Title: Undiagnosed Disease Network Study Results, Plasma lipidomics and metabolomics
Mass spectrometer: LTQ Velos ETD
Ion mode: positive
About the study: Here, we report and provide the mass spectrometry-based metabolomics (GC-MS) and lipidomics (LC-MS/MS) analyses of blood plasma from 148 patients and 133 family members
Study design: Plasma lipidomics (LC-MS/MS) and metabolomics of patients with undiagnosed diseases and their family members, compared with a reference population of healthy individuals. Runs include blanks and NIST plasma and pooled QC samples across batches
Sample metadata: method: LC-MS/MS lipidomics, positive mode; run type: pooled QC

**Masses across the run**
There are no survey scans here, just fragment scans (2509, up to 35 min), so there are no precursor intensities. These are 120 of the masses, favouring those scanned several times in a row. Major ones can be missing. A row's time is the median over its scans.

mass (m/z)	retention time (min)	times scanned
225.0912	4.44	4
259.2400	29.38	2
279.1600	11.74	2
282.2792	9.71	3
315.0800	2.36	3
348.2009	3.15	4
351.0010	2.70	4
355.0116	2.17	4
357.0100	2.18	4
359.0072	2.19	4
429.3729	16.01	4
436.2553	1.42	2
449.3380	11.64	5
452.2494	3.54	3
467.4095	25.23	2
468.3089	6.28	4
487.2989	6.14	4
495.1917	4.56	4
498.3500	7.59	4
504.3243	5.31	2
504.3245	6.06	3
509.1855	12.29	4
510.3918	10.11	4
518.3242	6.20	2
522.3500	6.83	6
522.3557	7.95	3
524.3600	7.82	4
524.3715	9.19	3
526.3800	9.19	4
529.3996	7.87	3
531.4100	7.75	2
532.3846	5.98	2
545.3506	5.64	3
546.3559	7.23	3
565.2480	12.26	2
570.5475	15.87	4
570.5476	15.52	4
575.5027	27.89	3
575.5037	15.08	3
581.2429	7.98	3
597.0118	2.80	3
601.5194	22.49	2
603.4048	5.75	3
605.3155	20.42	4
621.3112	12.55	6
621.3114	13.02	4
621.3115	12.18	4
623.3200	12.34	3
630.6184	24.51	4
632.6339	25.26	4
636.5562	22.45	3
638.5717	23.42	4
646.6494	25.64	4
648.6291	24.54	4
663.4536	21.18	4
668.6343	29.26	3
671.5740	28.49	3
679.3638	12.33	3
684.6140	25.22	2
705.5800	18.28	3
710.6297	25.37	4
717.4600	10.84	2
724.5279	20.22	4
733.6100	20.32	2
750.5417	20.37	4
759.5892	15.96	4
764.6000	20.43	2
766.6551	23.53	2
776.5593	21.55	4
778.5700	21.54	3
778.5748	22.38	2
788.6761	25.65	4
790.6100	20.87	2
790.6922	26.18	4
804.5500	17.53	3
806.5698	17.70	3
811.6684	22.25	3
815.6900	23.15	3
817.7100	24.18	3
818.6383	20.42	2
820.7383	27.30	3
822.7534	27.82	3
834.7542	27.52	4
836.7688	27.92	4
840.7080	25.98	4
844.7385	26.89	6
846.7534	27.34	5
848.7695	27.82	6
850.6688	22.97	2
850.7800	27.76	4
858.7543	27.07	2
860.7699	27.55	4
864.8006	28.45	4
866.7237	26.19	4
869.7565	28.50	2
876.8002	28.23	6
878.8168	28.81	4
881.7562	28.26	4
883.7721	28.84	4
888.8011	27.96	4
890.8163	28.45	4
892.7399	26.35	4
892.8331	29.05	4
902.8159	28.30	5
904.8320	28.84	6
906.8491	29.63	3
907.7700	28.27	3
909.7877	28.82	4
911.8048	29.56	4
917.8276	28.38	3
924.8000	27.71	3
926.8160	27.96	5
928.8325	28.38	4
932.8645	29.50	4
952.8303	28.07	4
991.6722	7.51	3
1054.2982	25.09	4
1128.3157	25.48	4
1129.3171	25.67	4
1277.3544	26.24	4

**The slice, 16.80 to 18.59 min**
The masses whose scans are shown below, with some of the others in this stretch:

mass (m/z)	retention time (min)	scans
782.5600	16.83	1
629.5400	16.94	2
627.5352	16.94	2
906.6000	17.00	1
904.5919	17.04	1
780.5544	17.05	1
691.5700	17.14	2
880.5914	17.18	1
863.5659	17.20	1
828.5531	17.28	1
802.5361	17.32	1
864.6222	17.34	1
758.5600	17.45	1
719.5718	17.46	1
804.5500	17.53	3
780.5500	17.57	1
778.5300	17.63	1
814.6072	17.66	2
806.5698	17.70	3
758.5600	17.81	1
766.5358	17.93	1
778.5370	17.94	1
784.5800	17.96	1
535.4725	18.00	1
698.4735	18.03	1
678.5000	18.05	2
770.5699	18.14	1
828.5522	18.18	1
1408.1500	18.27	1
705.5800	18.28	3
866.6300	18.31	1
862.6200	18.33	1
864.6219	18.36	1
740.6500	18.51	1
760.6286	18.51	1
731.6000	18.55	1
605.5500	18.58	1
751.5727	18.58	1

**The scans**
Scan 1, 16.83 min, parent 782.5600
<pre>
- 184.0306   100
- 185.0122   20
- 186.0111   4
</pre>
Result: Tentatively the lipid PC 36:5 (C44H78NO8P, [M+H]+). What was isolated is the M+2 isotope of that ion. Confidence 0.66.

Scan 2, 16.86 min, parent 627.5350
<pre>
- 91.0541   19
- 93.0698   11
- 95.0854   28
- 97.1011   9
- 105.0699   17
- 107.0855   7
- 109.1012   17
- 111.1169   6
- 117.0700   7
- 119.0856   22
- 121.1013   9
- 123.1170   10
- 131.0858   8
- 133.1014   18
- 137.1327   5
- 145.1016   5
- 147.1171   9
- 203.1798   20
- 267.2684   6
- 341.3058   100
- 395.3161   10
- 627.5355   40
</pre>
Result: Tentative composition C41H71O4+.
Assigned peaks:
- m/z 91.0541 C7H7+
- m/z 93.0698 C7H9+
- m/z 95.0854 C7H11+
- m/z 97.1011 C7H13+
- m/z 105.0699 C8H9+
- m/z 107.0855 C8H11+
- m/z 109.1012 C8H13+
- m/z 111.1169 C8H15+
- m/z 117.0700 C9H9+
- m/z 119.0856 C9H11+
- m/z 121.1013 C9H13+
- m/z 123.1170 C9H15+
- m/z 131.0858 C10H11+
- m/z 133.1014 C10H13+
- m/z 137.1327 C10H17+
- m/z 145.1016 C11H13+
- m/z 147.1171 C11H15+
- m/z 203.1798 C15H23+
- m/z 267.2684 C18H35O+
- m/z 341.3058 C21H41O3+
- m/z 395.3161 C24H43O4+
- m/z 627.5355 C41H71O4+ precursor

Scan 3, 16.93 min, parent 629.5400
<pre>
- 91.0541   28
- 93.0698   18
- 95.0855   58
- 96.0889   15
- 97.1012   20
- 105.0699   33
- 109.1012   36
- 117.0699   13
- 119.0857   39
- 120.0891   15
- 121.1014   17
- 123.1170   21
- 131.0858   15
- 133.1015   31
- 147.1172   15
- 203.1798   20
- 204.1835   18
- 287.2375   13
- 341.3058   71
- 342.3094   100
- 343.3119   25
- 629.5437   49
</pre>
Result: Tentative composition C41H71O4+. What was isolated is the M+2 isotope of that ion. Confidence 0.66.

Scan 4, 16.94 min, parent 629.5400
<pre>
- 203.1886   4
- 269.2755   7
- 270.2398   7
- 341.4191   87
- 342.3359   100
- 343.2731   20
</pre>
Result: Tentative composition C41H71O4+. What was isolated is the M+2 isotope of that ion.

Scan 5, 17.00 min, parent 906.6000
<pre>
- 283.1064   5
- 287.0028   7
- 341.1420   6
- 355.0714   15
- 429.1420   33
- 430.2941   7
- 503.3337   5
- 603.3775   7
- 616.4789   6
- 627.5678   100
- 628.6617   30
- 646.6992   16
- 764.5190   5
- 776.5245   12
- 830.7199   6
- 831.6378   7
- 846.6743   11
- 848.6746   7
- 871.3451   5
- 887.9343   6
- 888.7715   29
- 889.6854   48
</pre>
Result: Tentative composition C47H87NO13P+. What was isolated is the M+2 isotope of that ion.

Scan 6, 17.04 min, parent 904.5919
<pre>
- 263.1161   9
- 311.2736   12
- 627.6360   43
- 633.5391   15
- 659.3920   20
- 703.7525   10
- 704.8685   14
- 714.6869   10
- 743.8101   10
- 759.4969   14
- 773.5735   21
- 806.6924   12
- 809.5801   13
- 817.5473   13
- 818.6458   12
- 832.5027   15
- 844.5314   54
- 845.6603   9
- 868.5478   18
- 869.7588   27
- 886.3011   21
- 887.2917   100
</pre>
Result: Tentative composition C47H87NO13P+.

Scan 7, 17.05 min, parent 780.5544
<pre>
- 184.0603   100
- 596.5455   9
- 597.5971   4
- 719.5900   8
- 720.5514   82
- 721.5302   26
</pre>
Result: Probably PC 36:5, C44H78NO8P, as [M+H]+.

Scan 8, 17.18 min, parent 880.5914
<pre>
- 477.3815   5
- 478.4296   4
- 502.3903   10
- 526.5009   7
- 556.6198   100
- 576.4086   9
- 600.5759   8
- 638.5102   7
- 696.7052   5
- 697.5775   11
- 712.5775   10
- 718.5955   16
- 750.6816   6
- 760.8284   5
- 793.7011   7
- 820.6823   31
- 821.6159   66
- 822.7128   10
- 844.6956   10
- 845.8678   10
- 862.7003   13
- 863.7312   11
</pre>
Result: Tentative composition C45H87NO13P+. This scan alone may not settle the call.

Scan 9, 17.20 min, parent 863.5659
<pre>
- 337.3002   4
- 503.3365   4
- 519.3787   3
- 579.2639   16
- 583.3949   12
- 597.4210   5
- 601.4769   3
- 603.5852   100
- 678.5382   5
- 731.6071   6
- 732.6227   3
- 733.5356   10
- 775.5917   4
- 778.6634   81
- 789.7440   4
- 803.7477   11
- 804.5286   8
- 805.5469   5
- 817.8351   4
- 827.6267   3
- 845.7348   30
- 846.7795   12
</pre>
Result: Tentative composition C45H84O13P+. This scan alone may not settle the call.

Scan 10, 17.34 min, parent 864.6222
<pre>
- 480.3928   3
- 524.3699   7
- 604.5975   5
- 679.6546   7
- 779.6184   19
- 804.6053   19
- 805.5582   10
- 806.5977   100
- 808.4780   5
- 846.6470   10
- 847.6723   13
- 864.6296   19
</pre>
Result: Tentative composition C46H90NO11S+. This scan alone may not settle the call. Confidence 0.71.
Assigned peaks:
- m/z 804.6053 C44H86NO9S+ loss of C2H4O2
- m/z 864.6296 C46H90NO11S+ precursor

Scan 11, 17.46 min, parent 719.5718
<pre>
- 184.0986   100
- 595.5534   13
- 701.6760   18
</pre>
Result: Tentative composition C39H80N2O7P+. This scan alone may not settle the call.

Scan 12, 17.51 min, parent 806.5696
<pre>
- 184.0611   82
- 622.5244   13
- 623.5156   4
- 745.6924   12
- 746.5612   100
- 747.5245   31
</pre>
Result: Tentatively the lipid PC 38:6 (C46H80NO8P, [M+H]+). Confidence 0.59.
Assigned peaks:
- m/z 184.0611 C8H10NO4+
- m/z 623.5156 C38H72O4P+ loss of C8H9NO4

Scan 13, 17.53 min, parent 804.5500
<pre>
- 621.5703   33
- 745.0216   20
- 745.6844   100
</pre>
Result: Composition C44H80NNaO8P+; not identified further. This scan alone may not settle the call. Some main peaks are unassigned, so the spectrum may be mixed.

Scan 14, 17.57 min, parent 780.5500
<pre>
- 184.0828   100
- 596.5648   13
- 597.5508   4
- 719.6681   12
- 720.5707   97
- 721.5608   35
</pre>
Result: Tentative composition C44H79NO8P+. This scan alone may not settle the call.

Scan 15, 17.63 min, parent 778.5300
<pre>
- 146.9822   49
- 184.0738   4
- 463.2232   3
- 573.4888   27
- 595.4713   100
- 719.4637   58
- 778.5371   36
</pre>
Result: Tentative composition C42H78NNaO8P+. Confidence 0.51.
Assigned peaks:
- m/z 146.9822 C2H5NaO4P+
- m/z 719.4637 C39H69NaO8P+ loss of C3H9N
- m/z 778.5371 C42H78NNaO8P+ precursor

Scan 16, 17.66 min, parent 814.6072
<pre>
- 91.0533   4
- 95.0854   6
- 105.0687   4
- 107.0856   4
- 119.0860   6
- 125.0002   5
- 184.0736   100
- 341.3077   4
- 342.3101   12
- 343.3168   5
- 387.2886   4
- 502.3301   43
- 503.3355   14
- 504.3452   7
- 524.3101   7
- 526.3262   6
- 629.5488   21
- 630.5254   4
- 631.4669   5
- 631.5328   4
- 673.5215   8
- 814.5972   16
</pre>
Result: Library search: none. No formula scored well. Low-mass fragments fit 119.0860 C9H11+, 95.0854 C7H11+.

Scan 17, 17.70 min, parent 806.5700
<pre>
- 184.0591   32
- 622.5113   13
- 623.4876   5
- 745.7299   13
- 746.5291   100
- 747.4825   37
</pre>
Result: Tentative composition C46H81NO8P+. This scan alone may not settle the call. Confidence 0.72.
Assigned peaks:
- m/z 746.5291 C44H75O7P+•

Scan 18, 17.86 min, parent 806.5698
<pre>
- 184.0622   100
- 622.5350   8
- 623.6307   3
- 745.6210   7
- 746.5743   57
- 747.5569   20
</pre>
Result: Tentative composition C46H81NO8P+. This scan alone may not settle the call.

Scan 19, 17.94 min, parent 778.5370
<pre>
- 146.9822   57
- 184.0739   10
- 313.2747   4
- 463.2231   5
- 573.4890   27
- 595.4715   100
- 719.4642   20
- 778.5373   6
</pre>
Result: Tentative composition C42H78NNaO8P+. Confidence 0.51.
Assigned peaks:
- m/z 146.9822 C2H5NaO4P+
- m/z 463.2231 C23H37NaO6P+
- m/z 573.4890 C37H65O4+
- m/z 719.4642 C39H69NaO8P+ loss of C3H9N
- m/z 778.5373 C42H78NNaO8P+ precursor

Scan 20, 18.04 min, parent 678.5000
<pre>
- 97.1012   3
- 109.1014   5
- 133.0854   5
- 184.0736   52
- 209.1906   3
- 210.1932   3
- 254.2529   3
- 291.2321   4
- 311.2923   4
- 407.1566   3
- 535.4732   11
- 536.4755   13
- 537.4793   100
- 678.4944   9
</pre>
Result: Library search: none. No formula scored well. Losses from the precursor: C2H8NO4P to 537.4793. Low-mass fragments fit 109.1014 C8H13+.

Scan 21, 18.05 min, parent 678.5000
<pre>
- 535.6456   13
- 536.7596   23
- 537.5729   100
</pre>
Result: Reads as inorganic or metal-containing ion. Confidence 0.65.

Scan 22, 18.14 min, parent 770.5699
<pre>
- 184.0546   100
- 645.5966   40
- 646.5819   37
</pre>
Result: Composition C43H81NO8P+; not identified further. This scan alone may not settle the call. Some main peaks are unassigned, so the spectrum may be mixed.

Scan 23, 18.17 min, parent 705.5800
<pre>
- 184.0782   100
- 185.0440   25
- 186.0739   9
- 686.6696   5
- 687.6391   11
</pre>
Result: Tentative composition C40H82O7P+. This scan alone may not settle the call. Some main peaks are unassigned, so the spectrum may be mixed.

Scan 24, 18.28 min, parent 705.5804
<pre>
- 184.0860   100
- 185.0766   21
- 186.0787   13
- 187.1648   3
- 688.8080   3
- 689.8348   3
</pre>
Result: Tentative composition C40H82O7P+. This scan alone may not settle the call. Confidence 0.78.

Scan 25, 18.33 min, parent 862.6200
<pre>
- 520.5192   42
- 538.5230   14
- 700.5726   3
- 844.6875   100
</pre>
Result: Tentative composition C46H88NO13+. This scan alone may not settle the call. Some main peaks are unassigned, so the spectrum may be mixed.

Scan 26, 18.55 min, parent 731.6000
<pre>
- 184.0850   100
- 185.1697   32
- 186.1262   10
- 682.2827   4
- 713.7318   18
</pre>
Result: Tentative composition C41H82N2O6P+. What was isolated is the M+2 isotope of that ion. Confidence 0.52.

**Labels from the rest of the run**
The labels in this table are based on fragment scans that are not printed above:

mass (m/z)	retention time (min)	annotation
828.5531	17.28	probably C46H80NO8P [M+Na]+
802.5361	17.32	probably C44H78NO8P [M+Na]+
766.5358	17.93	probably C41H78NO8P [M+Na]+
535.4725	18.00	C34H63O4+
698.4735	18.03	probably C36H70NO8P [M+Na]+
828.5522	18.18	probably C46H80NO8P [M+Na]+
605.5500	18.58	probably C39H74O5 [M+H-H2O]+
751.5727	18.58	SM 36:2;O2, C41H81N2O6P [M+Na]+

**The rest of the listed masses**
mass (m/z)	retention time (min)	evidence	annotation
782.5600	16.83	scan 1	perhaps an isotope peak of C44H79NO8P+
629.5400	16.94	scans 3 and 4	perhaps an isotope peak of C41H71O4+
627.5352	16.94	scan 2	tentatively C41H71O4+
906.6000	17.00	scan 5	perhaps an isotope peak of C47H87NO13P+
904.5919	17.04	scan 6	tentatively C47H87NO13P+
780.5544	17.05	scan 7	likely PC 36:5, C44H78NO8P [M+H]+
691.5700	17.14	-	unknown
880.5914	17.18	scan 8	tentatively C45H87NO13P+
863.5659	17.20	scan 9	tentatively C45H84O13P+
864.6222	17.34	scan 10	tentatively C46H90NO11S+
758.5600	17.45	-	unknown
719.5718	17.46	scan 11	tentatively C39H80N2O7P+
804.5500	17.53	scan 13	probably C44H80NNaO8P+ (the spectrum may be mixed)
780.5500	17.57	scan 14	tentatively C44H79NO8P+
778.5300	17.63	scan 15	tentatively C42H78NNaO8P+
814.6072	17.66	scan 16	unknown
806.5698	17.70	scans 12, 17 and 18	tentatively PC 38:6, C46H80NO8P [M+H]+
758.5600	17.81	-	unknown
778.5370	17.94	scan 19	tentatively C42H78NNaO8P+
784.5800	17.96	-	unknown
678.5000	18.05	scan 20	unknown
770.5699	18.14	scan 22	probably C43H81NO8P+ (the spectrum may be mixed)
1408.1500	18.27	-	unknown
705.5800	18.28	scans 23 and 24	tentatively C40H82O7P+ (the spectrum may be mixed)
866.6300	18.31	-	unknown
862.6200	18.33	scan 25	tentatively C46H88NO13+ (the spectrum may be mixed)
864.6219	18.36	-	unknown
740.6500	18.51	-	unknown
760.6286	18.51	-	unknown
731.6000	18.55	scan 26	perhaps an isotope peak of C41H82N2O6P+